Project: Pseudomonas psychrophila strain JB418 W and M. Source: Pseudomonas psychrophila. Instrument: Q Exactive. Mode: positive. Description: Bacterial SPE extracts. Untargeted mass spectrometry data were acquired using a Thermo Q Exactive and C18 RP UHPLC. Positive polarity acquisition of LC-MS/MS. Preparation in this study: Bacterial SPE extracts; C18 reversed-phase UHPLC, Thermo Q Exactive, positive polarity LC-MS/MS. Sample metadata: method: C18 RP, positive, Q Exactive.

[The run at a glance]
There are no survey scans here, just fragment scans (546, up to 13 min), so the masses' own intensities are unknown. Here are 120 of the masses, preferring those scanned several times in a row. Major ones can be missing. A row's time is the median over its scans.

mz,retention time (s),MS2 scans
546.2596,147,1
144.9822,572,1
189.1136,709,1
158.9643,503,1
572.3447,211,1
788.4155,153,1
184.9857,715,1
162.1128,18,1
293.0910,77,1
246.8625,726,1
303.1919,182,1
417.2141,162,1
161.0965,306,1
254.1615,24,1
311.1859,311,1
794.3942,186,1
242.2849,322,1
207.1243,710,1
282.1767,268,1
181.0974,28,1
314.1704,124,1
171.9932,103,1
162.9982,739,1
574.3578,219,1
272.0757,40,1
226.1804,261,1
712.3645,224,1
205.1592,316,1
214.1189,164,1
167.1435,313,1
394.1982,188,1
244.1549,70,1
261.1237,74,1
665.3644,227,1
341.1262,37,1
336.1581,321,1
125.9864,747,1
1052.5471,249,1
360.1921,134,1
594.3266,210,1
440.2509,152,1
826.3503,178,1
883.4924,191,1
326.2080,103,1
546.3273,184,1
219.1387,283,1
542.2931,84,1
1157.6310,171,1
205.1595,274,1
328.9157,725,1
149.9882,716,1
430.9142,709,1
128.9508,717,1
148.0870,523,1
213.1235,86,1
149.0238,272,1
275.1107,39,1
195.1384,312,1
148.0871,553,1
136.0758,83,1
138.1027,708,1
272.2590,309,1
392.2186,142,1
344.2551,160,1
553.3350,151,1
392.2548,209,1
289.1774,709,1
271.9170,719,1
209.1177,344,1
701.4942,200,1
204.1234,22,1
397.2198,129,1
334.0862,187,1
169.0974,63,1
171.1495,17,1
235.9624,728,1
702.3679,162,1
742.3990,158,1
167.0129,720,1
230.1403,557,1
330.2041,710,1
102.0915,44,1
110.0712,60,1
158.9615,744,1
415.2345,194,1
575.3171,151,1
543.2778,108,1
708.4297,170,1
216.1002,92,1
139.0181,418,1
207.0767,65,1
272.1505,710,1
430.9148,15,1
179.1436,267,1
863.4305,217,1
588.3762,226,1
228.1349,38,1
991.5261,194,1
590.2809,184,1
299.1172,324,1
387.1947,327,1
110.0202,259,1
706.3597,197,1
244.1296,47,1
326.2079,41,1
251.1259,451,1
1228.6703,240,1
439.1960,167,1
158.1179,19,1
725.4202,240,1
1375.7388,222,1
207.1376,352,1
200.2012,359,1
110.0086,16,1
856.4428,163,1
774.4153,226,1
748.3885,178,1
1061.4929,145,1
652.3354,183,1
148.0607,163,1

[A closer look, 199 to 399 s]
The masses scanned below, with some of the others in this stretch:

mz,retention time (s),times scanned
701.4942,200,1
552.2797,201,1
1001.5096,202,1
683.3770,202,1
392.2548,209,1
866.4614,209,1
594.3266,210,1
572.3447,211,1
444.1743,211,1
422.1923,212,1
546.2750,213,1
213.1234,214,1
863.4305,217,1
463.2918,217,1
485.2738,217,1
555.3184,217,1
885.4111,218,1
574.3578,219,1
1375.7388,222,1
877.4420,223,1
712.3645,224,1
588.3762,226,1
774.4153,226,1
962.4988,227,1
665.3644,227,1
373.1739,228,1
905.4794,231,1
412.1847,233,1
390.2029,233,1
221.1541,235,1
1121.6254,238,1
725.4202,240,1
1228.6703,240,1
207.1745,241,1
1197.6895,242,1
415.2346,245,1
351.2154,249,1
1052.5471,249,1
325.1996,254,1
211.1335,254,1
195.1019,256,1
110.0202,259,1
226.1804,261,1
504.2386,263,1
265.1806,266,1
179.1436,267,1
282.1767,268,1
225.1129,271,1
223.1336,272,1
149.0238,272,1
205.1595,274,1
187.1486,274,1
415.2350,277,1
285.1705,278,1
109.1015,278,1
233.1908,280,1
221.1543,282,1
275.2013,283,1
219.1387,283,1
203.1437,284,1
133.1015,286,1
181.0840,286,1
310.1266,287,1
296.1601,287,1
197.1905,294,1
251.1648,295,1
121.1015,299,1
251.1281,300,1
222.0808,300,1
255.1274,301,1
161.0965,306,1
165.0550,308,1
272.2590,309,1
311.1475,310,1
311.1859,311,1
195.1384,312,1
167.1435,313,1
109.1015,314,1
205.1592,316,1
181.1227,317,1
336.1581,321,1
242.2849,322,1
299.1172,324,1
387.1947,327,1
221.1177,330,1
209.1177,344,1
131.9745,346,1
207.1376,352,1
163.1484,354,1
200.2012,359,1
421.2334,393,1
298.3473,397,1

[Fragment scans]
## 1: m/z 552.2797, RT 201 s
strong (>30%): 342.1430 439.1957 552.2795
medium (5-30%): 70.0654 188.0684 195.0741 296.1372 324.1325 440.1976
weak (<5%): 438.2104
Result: Likely formula C27H39N5O6 ([M+Na]+, ion C27H39N5NaO6+). Class: Polypeptides.
Structure candidates for C27H39N5O6 [M+Na]+, most likely first:
CCC(C)C(NC(=O)C1CCCN1C(=O)C(Cc1ccccc1)NC(=O)C1CCCN1C(=O)CN)C(=O)O (0.48)
CC(C)CC(NC(=O)C1CCCN1C(=O)C(Cc1ccccc1)NC(=O)C1CCCN1C(=O)CN)C(=O)O (0.11)
other (0.41)
Peak assignments:
552.2795 precursor
439.1957 C21H28N4NaO5+
342.1430 C16H21N3NaO4+
324.1325 C16H19N3NaO3+
296.1372 C15H19N3NaO2+
195.0741 C7H12N2NaO3+
188.0684 C9H11NNaO2+
70.0654 C4H8N+

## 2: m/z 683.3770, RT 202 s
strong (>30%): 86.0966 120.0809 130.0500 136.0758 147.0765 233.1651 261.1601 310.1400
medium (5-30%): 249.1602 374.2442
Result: Likely formula C35H50N6O8 ([M+H]+, ion C35H51N6O8+).
Peak assignments:
374.2442 C21H32N3O3+
310.1400 C14H20N3O5+
261.1601 C15H21N2O2+
249.1602 C14H21N2O2+
233.1651 C14H21N2O+
147.0765 C5H11N2O3+
136.0758 C8H10NO+
130.0500 C5H8NO3+
120.0809 C8H10N+
86.0966 C5H12N+

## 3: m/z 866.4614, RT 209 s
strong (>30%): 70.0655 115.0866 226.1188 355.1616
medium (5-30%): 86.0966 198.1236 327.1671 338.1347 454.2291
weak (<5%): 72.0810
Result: The ion is C39H64N9O13+. Class: Polypeptides.
Peak assignments:
338.1347 C15H20N3O6+
327.1671 C14H23N4O5+
226.1188 C10H16N3O3+
198.1236 C9H16N3O2+
115.0866 C5H11N2O+
86.0966 C5H12N+
72.0810 C4H10N+
70.0655 C4H8N+

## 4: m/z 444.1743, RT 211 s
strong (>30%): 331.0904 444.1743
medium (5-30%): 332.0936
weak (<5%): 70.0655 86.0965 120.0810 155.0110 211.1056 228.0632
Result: Likely formula C20H27N3O7 ([M+Na]+, ion C20H27N3NaO7+). Class: Polypeptides. This ion alone may not settle the call.
Peak assignments:
444.1743 precursor
331.0904 C14H16N2NaO6+
86.0965 C5H12N+

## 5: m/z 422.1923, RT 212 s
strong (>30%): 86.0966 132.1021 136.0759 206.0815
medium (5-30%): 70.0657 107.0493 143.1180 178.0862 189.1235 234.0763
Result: Elutes with scan 4, and the two masses fit one molecule, C20H27N3O7, as [M+Na]+ there and [M+H]+ here. So this ion is probably C20H28N3O7+.
Peak assignments:
234.0763 C12H12NO4+
206.0815 C11H12NO3+
189.1235 C8H17N2O3+
178.0862 C10H12NO2+
143.1180 C7H15N2O+
136.0759 C8H10NO+
132.1021 C6H14NO2+
107.0493 C7H7O+
86.0966 C5H12N+
70.0657 C4H8N+

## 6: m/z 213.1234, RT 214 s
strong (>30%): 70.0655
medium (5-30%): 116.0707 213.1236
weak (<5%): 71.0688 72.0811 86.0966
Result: Likely formula C10H16N2O3 ([M+H]+, ion C10H17N2O3+). Class: Carboxylic acids and derivatives.
Structure candidates for C10H16N2O3 [M+H]+, most likely first:
Pro-Pro, O=C(O)C1CCCN1C(=O)C1CCCN1 (0.51)
other (0.49)
Peak assignments:
213.1236 precursor
116.0707 C5H10NO2+ (loss of C5H7NO)
70.0655 C4H8N+

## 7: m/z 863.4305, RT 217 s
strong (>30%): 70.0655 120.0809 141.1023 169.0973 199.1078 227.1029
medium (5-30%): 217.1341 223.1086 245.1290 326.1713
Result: Likely formula C43H58N8O11 ([M+H]+, ion C43H59N8O11+). Class: Polypeptides.
Peak assignments:
326.1713 C15H24N3O5+
245.1290 C14H17N2O2+
227.1029 C10H15N2O4+
223.1086 C11H15N2O3+
217.1341 C13H17N2O+
199.1078 C9H15N2O3+
169.0973 C8H13N2O2+
141.1023 C7H13N2O+
120.0809 C8H10N+
70.0655 C4H8N+

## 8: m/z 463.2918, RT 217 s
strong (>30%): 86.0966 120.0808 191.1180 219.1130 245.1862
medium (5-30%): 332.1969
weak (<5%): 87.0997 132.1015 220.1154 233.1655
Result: Likely formula C24H38N4O5 ([M+H]+, ion C24H39N4O5+). Class: Polypeptides.
Structure candidates for C24H38N4O5 [M+H]+, most likely first:
CC(C)CC(NC(=O)C(CC(C)C)NC(=O)C(Cc1ccccc1)NC(=O)C(C)N)C(=O)O (in silico) (0.14)
CCC(C)C(NC(=O)C(CC(C)C)NC(=O)C(Cc1ccccc1)NC(=O)C(C)N)C(=O)O (in silico) (0.04)
other (0.82)
Peak assignments:
332.1969 C18H26N3O3+
245.1862 C12H25N2O3+
219.1130 C12H15N2O2+
191.1180 C11H15N2O+
120.0808 C8H10N+
86.0966 C5H12N+

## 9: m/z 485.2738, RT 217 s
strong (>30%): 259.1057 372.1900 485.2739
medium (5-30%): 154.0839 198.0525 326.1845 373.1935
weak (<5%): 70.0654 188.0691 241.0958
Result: Comes out with scan 8, and the two masses fit one molecule, C24H38N4O5, as [M+H]+ there and [M+Na]+ here. The ion is then C24H38N4NaO5+.
Structure candidates for C24H38N4O5 [M+Na]+, most likely first:
CCC(C)C(NC(=O)C(Cc1ccccc1)NC(=O)C(C)N)C(=O)NC(CC(C)C)C(=O)O (in silico) (0.06)
CCC(C)C(NC(=O)C(NC(=O)C(Cc1ccccc1)NC(=O)C(C)N)C(C)CC)C(=O)O (in silico) (0.04)
other (0.90)
Peak assignments:
485.2739 precursor
372.1900 C18H27N3NaO4+
326.1845 C17H25N3NaO2+
259.1057 C12H16N2NaO3+
198.0525 C10H9NNaO2+
154.0839 C6H13NNaO2+

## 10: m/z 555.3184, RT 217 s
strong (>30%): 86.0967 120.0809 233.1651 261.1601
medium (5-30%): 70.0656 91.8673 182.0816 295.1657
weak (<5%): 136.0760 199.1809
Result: Likely formula C30H42N4O6 ([M+H]+, ion C30H43N4O6+). Class: Polypeptides.
Structure candidates for C30H42N4O6 [M+H]+, most likely first:
CC(C)CC(NC(=O)C(N)Cc1ccccc1)C(=O)NC(CC(C)C)C(=O)NC(Cc1ccc(O)cc1)C(=O)O (in silico) (0.07)
CCC(C)C(NC(=O)C(N)Cc1ccccc1)C(=O)NC(CC(C)C)C(=O)NC(Cc1ccc(O)cc1)C(=O)O (in silico) (0.04)
other (0.89)
Peak assignments:
295.1657 C15H23N2O4+
261.1601 C15H21N2O2+
233.1651 C14H21N2O+
199.1809 C11H23N2O+
182.0816 C9H12NO3+
120.0809 C8H10N+
86.0967 C5H12N+
70.0656 C4H8N+

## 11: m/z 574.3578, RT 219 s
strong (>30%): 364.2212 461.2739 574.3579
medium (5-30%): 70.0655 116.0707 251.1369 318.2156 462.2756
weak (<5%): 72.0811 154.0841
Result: Likely formula C28H49N5O6 ([M+Na]+, ion C28H49N5NaO6+).
Structure candidates for C28H49N5O6 [M+Na]+, most likely first:
CCC(C)C(N)C(=O)N1CCCC1C(=O)NC(C(=O)N1CCCC1C(=O)NC(C(=O)O)C(C)CC)C(C)CC (in silico) (0.14)
CC(C)CC(N)C(=O)N1CCCC1C(=O)NC(CC(C)C)C(=O)N1CCCC1C(=O)NC(CC(C)C)C(=O)O (0.07)
other (0.79)
Peak assignments:
574.3579 precursor
461.2739 C22H38N4NaO5+
364.2212 C17H31N3NaO4+
318.2156 C16H29N3NaO2+
251.1369 C11H20N2NaO3+
154.0841 C6H13NNaO2+
116.0707 C5H10NO2+
72.0811 C4H10N+
70.0655 C4H8N+

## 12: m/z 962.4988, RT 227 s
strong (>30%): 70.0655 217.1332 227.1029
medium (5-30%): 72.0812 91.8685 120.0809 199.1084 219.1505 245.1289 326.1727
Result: Likely formula C48H67N9O12 ([M+H]+, ion C48H68N9O12+).
Structure candidates for C48H67N9O12 [M+H]+, most likely first:
CC(NC(=O)C(N)C(C)C)C(=O)N1CCCC1C(=O)NC(Cc1ccccc1)C(=O)N1CCCC1C(=O)NC(CCC(=O)O)C(=O)NC(C(=O)NC(Cc1ccccc1)C(=O)NCC(=O)O)C(C)C (in silico) (0.10)
other (0.90)
Peak assignments:
326.1727 C16H20N7O+
245.1289 C14H17N2O2+
227.1029 C10H15N2O4+
219.1505 C13H19N2O+
217.1332 C13H17N2O+
199.1084 C9H15N2O3+
120.0809 C8H10N+
72.0812 C4H10N+
70.0655 C4H8N+

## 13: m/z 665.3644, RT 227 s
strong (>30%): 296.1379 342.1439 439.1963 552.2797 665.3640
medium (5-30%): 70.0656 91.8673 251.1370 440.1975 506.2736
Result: Likely formula C33H50N6O7 ([M+Na]+, ion C33H50N6NaO7+). Class: Polypeptides.
Structure candidates for C33H50N6O7 [M+Na]+, most likely first:
CCC(C)C(NC(=O)C1CCCN1C(=O)C(Cc1ccccc1)NC(=O)C1CCCN1C(=O)CN)C(=O)NC(CC(C)C)C(=O)O (0.06)
CCC(C)C(NC(=O)C(NC(=O)C1CCCN1C(=O)C(Cc1ccccc1)NC(=O)C1CCCN1C(=O)CN)C(C)CC)C(=O)O (0.04)
other (0.90)
Peak assignments:
665.3640 precursor
552.2797 C27H39N5NaO6+
506.2736 C26H37N5NaO4+
439.1963 C21H28N4NaO5+
296.1379 C15H19N3NaO2+
251.1370 C11H20N2NaO3+
70.0656 C4H8N+

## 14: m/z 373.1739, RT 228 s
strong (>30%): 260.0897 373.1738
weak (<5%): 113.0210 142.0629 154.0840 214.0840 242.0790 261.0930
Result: Likely formula C18H26N2O5 ([M+Na]+, ion C18H26N2NaO5+). Class: Carboxylic acids and derivatives.
Structure candidates for C18H26N2O5 [M+Na]+, most likely first:
CC(C)CC(NC(=O)C(Cc1ccccc1)NC(=O)C(C)O)C(=O)O (in silico) (0.16)
CCC(C)C(NC(=O)C(Cc1ccccc1)NC(=O)C(C)O)C(=O)O (in silico) (0.05)
other (0.79)
Peak assignments:
373.1738 precursor
260.0897 C12H15NNaO4+
242.0790 C12H13NNaO3+
154.0840 C6H13NNaO2+
142.0629 C8H9NNa+

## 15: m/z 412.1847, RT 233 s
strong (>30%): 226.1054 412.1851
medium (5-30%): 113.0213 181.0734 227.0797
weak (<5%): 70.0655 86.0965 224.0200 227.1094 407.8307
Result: Likely formula C20H27N3O5 ([M+Na]+, ion C20H27N3NaO5+). Class: Carboxylic acids and derivatives.
Structure candidates for C20H27N3O5 [M+Na]+, most likely first:
CC(C)CC(NC(=O)C(C)O)C(=O)NC(Cc1c[nH]c2ccccc12)C(=O)O (in silico) (0.13)
CCC(C)C(NC(=O)C(C)O)C(=O)NC(Cc1c[nH]c2ccccc12)C(=O)O (in silico) (0.05)
other (0.82)
Peak assignments:
412.1851 precursor
227.0797 C11H12N2NaO2+
226.1054 C9H17NNaO4+
181.0734 C10H10N2Na+
113.0213 C3H6NaO3+
86.0965 C5H12N+
70.0655 C4H8N+

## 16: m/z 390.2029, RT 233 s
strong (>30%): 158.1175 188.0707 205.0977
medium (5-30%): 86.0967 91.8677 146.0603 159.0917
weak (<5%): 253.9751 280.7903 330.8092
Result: Comes out with scan 15, and the two masses fit one molecule, C20H27N3O5, as [M+Na]+ there and [M+H]+ here. The ion is then C20H28N3O5+.
Structure candidates for C20H27N3O5 [M+H]+, most likely first:
CC(C)CC(NC(=O)C(C)O)C(=O)NC(Cc1c[nH]c2ccccc12)C(=O)O (in silico) (0.09)
CCC(C)C(NC(=O)C(C)O)C(=O)NC(Cc1c[nH]c2ccccc12)C(=O)O (in silico) (0.05)
other (0.86)
Peak assignments:
205.0977 C11H13N2O2+
188.0707 C11H10NO2+
159.0917 C10H11N2+
158.1175 C8H16NO2+
146.0603 C9H8NO+
86.0967 C5H12N+

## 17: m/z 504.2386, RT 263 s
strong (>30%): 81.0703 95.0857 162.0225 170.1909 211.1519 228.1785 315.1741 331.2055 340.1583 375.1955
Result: Likely formula C22H37N3O8S ([M+H]+, ion C22H38N3O8S+). Class: Carboxylic acids and derivatives.
Peak assignments:
375.1955 C17H31N2O5S+
340.1583 C17H26NO4S+
331.2055 C16H31N2O3S+
315.1741 C15H27N2O3S+
228.1785 C13H26NS+
211.1519 C13H23S+
170.1909 C11H24N+
162.0225 C5H8NO3S+
95.0857 C7H11+
81.0703 C6H9+

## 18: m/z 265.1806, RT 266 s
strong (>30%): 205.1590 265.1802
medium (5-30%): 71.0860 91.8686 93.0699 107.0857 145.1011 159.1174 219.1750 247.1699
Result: The ion is C16H25O3+.
Peak assignments:
265.1802 precursor
247.1699 C16H23O2+ (loss of H2O)
219.1750 C15H23O+ (loss of CH2O2)
205.1590 C14H21O+ (loss of C2H4O2)
159.1174 C12H15+
145.1011 C11H13+
107.0857 C8H11+
93.0699 C7H9+
71.0860 C5H11+

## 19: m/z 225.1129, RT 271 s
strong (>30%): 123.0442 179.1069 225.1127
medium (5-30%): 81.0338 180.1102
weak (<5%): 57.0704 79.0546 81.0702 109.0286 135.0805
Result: Likely formula C12H16O4 ([M+H]+, ion C12H17O4+).
Peak assignments:
225.1127 precursor
179.1069 C11H15O2+ (loss of CH2O2)
123.0442 C7H7O2+
109.0286 C6H5O2+
81.0338 C5H5O+

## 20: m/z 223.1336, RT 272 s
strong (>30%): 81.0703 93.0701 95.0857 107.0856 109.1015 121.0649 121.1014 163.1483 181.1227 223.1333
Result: The ion is C13H19O3+.
Peak assignments:
223.1333 precursor
181.1227 C11H17O2+ (loss of C2H2O)
121.1014 C9H13+
121.0649 C8H9O+
109.1015 C8H13+
107.0856 C8H11+
95.0857 C7H11+
93.0701 C7H9+
81.0703 C6H9+

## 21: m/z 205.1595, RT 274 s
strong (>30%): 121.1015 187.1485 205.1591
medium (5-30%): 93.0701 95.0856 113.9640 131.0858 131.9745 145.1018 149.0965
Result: The ion is C14H21O+.
Peak assignments:
205.1591 precursor
187.1485 C14H19+ (loss of H2O)
149.0965 C10H13O+ (loss of C4H8)
145.1018 C11H13+ (loss of C3H8O)
131.0858 C10H11+ (loss of C4H10O)
121.1015 C9H13+ (loss of C5H8O)
95.0856 C7H11+
93.0701 C7H9+

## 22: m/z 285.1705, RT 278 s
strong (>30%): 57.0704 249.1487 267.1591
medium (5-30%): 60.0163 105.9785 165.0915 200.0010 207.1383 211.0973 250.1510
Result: Likely formula C15H24O5 ([M+H]+, ion C15H25O5+).
Structure candidates for C15H24O5 [M+H]+, most likely first:
Dihydroartemisinin, CC1CCC2C(C)C(O)OC3OC4(C)CCC1C32OO4 (0.14)
CC(C)(C)C1(O)CC2OCCC23COC2OCC(O)C231 (0.03)
other (0.83)
Peak assignments:
267.1591 C15H23O4+ (loss of H2O)
249.1487 C15H21O3+ (loss of 2 H2O)
211.0973 C11H15O4+ (loss of C4H10O)
207.1383 C13H19O2+ (loss of C2H6O3)
165.0915 C10H13O2+
57.0704 C4H9+

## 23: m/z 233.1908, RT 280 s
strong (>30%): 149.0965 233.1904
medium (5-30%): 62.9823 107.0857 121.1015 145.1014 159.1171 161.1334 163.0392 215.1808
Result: The ion is C16H25O+.
Peak assignments:
233.1904 precursor
215.1808 C16H23+ (loss of H2O)
161.1334 C12H17+ (loss of C4H8O)
159.1171 C12H15+ (loss of C4H10O)
149.0965 C10H13O+ (loss of C6H12)
145.1014 C11H13+ (loss of C5H12O)
121.1015 C9H13+
107.0857 C8H11+

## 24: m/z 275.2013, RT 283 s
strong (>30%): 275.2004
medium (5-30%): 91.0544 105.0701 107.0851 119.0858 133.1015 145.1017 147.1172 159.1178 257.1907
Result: The ion is C18H27O2+. Class: Fatty Acyls.
Peak assignments:
275.2004 precursor
257.1907 C18H25O+ (loss of H2O)
159.1178 C12H15+
147.1172 C11H15+
145.1017 C11H13+
133.1015 C10H13+
119.0858 C9H11+
107.0851 C8H11+
105.0701 C8H9+
91.0544 C7H7+

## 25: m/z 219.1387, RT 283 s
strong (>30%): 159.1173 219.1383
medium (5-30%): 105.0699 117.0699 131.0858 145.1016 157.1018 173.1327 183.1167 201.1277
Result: The ion is C14H19O2+.
Peak assignments:
219.1383 precursor
201.1277 C14H17O+ (loss of H2O)
183.1167 C14H15+ (loss of 2 H2O)
173.1327 C13H17+ (loss of CH2O2)
159.1173 C12H15+ (loss of C2H4O2)
157.1018 C12H13+ (loss of C2H6O2)
145.1016 C11H13+ (loss of C3H6O2)
131.0858 C10H11+ (loss of C4H8O2)
117.0699 C9H9+
105.0699 C8H9+

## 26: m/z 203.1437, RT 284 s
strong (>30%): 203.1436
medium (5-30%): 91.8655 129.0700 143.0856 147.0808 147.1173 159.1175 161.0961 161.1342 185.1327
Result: The ion is C14H19O+.
Peak assignments:
203.1436 precursor
185.1327 C14H17+ (loss of H2O)
161.0961 C11H13O+ (loss of C3H6)
159.1175 C12H15+ (loss of C2H4O)
147.1173 C11H15+ (loss of C3H4O)
147.0808 C10H11O+ (loss of C4H8)
143.0856 C11H11+ (loss of C3H8O)
129.0700 C10H9+ (loss of C4H10O)

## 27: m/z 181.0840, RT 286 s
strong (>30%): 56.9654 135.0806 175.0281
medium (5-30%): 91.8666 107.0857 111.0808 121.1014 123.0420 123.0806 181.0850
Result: Tentative composition C8H14NaO3+. This spectrum alone may not be enough to confirm it.

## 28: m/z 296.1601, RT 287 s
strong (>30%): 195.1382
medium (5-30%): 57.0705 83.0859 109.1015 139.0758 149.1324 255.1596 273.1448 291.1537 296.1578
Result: Low-mass fragments fit 139.0758 C8H11O2+, 109.1015 C8H13+, 83.0859 C6H11+. No formula scored well. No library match.

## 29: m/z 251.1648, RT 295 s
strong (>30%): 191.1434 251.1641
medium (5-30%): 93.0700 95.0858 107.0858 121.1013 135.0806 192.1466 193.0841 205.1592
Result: The ion is C15H23O3+.
Peak assignments:
251.1641 precursor
205.1592 C14H21O+ (loss of CH2O2)
191.1434 C13H19O+ (loss of C2H4O2)
135.0806 C9H11O+
121.1013 C9H13+
107.0858 C8H11+
95.0858 C7H11+
93.0700 C7H9+

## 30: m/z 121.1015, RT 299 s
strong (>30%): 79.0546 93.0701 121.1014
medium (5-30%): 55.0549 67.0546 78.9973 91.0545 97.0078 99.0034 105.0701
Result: The ion is C9H13+.
Peak assignments:
121.1014 precursor
105.0701 C8H9+ (loss of CH4)
93.0701 C7H9+ (loss of C2H4)
91.0545 C7H7+ (loss of C2H6)
79.0546 C6H7+ (loss of C3H6)
67.0546 C5H7+ (loss of C4H6)
55.0549 C4H7+ (loss of C5H6)

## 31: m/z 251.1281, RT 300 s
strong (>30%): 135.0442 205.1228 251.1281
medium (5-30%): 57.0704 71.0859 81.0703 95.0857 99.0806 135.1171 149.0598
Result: Likely formula C14H18O4 ([M+H]+, ion C14H19O4+).
Peak assignments:
251.1281 precursor
205.1228 C13H17O2+ (loss of CH2O2)
149.0598 C9H9O2+
135.1171 C10H15+
135.0442 C8H7O2+
99.0806 C6H11O+
95.0857 C7H11+
81.0703 C6H9+
71.0859 C5H11+
57.0704 C4H9+

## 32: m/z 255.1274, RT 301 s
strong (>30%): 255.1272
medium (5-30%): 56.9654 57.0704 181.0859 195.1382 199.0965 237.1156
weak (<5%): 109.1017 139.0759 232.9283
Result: Neutral losses: H2O to 237.1156. Low-mass fragments fit 109.1017 C8H13+, 57.0704 C4H9+. No formula scored well. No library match.

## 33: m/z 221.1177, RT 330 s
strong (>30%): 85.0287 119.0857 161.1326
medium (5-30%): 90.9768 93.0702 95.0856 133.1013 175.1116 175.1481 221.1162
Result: The ion is C13H17O3+.
Peak assignments:
221.1162 precursor
175.1116 C12H15O+ (loss of CH2O2)
133.1013 C10H13+ (loss of C3H4O3)
119.0857 C9H11+
95.0856 C7H11+
93.0702 C7H9+
85.0287 C4H5O2+

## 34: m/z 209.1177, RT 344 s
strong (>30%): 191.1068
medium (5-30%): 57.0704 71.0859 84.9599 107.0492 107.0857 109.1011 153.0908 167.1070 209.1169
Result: Likely formula C12H16O3 ([M+H]+, ion C12H17O3+).
Structure candidates for C12H16O3 [M+H]+, most likely first:
1-(2,4-dihydroxyphenyl)-1-hexanone, CCCCCC(=O)c1ccc(O)cc1O (0.11)
3-(5-pentylfuran-2-yl)prop-2-enoic acid, CCCCCc1ccc(C=CC(=O)O)o1 (0.05)
other (0.84)
Peak assignments:
209.1169 precursor
191.1068 C12H15O2+ (loss of H2O)
167.1070 C10H15O2+ (loss of C2H2O)
153.0908 C9H13O2+ (loss of C3H4O)
109.1011 C8H13+
107.0857 C8H11+
107.0492 C7H7O+
71.0859 C5H11+
57.0704 C4H9+

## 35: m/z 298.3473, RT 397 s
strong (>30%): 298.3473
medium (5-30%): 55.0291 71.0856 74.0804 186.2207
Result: Tentative composition C20H44N+.

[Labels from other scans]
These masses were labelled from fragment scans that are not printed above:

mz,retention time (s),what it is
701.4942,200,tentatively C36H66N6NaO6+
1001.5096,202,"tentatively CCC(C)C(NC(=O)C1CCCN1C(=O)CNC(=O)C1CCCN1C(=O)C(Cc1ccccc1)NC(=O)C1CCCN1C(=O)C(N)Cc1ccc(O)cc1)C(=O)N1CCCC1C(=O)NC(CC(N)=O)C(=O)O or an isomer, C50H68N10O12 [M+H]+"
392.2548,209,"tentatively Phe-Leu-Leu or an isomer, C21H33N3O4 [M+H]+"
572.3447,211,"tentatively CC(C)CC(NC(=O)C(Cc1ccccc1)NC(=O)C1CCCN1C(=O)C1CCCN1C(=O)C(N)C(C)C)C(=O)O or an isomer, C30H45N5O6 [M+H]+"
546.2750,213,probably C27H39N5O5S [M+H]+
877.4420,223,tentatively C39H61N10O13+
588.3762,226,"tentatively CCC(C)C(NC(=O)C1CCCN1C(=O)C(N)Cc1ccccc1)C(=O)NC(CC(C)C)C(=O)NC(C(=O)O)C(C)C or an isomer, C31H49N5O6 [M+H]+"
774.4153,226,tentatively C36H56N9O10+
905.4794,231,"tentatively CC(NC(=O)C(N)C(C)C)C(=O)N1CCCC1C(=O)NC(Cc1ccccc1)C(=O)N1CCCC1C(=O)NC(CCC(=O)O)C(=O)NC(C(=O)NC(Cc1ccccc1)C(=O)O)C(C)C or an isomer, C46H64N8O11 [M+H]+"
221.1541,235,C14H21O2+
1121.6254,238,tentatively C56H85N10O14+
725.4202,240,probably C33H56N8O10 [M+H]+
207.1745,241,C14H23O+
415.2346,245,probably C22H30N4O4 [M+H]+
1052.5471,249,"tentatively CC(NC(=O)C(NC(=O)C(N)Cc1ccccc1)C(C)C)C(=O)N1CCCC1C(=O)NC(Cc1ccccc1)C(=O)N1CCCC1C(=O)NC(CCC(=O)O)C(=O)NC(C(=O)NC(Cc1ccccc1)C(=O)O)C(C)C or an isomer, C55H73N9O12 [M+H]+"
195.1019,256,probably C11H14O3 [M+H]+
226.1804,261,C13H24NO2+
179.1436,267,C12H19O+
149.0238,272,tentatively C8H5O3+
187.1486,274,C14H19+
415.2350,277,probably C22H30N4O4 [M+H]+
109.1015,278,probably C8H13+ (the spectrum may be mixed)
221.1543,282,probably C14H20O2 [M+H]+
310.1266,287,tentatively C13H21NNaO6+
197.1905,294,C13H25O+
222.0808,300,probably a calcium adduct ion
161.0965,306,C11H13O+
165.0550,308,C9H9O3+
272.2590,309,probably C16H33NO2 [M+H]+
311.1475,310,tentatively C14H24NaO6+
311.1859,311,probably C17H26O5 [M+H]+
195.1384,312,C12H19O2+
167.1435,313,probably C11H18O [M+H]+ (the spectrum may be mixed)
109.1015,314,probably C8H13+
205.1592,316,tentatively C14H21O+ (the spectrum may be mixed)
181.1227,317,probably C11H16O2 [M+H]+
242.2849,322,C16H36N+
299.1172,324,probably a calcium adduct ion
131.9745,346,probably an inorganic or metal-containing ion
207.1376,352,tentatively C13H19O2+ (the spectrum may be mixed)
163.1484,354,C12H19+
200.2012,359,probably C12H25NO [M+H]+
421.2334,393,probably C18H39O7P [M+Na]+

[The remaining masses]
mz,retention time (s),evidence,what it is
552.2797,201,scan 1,probably C27H39N5O6 [M+Na]+
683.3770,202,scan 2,probably C35H50N6O8 [M+H]+
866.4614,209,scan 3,C39H64N9O13+
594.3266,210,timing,probably [M+Na]+ of the molecule that gives 572.3447 (C30H45N5O6)
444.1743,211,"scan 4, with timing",probably [M+Na]+ of the molecule that gives 422.1923 (C20H27N3O7)
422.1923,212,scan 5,probably C20H27N3O7 [M+H]+
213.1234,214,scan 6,probably C10H16N2O3 [M+H]+
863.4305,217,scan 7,probably C43H58N8O11 [M+H]+
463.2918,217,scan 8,probably C24H38N4O5 [M+H]+
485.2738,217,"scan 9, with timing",probably [M+Na]+ of the molecule that gives 463.2918 (C24H38N4O5)
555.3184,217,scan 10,probably C30H42N4O6 [M+H]+
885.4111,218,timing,probably [M+Na]+ of the molecule that gives 863.4305 (C43H58N8O11)
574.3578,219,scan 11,probably C28H49N5O6 [M+Na]+
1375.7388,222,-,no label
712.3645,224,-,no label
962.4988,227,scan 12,probably C48H67N9O12 [M+H]+
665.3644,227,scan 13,probably C33H50N6O7 [M+Na]+
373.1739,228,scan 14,probably C18H26N2O5 [M+Na]+
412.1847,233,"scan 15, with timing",probably [M+Na]+ of the molecule that gives 390.2029 (C20H27N3O5)
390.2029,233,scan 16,probably C20H27N3O5 [M+H]+
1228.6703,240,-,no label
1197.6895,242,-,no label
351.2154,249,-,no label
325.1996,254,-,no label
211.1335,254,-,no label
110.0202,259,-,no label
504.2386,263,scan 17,probably C22H37N3O8S [M+H]+
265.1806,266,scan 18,C16H25O3+
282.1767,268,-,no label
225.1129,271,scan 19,probably C12H16O4 [M+H]+
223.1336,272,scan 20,C13H19O3+
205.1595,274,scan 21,C14H21O+
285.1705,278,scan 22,probably C15H24O5 [M+H]+
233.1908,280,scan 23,C16H25O+
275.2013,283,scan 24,C18H27O2+
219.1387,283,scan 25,C14H19O2+
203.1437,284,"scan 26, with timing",probably [M+H-H2O]+ of the molecule that gives 221.1543 (C14H20O2)
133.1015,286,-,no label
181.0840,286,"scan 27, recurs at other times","tentatively C8H14NaO3+ (perhaps background, or a peak's tail)"
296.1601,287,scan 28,no label
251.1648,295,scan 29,C15H23O3+
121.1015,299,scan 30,C9H13+
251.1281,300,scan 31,probably C14H18O4 [M+H]+
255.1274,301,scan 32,no label
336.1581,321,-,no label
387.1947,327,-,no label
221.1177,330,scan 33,C13H17O3+
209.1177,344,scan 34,probably C12H16O3 [M+H]+
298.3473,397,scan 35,tentatively C20H44N+

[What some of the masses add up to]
- At 211 s, 2 masses probably come from one molecule, tentatively CC(C)CC(NC(=O)C(Cc1ccccc1)NC(=O)C1CCCN1C(=O)C1CCCN1C(=O)C(N)C(C)C)C(=O)O or an isomer (C30H45N5O6): 572.3447 [M+H]+ and 594.3266 [M+Na]+.
- At 212 s, 2 masses probably come from one molecule, C20H27N3O7: 422.1923 [M+H]+ and 444.1743 [M+Na]+.
- At 217 s, 2 masses probably come from one molecule, C43H58N8O11: 863.4305 [M+H]+ and 885.4111 [M+Na]+.
- At 217 s, 2 masses probably come from one molecule, C24H38N4O5: 463.2918 [M+H]+ and 485.2738 [M+Na]+.
- At 233 s, 2 masses probably come from one molecule, C20H27N3O5: 390.2029 [M+H]+ and 412.1847 [M+Na]+.
- At 282 s, 2 masses probably come from one molecule, C14H20O2: 221.1543 [M+H]+ and 203.1437 [M+H-H2O]+.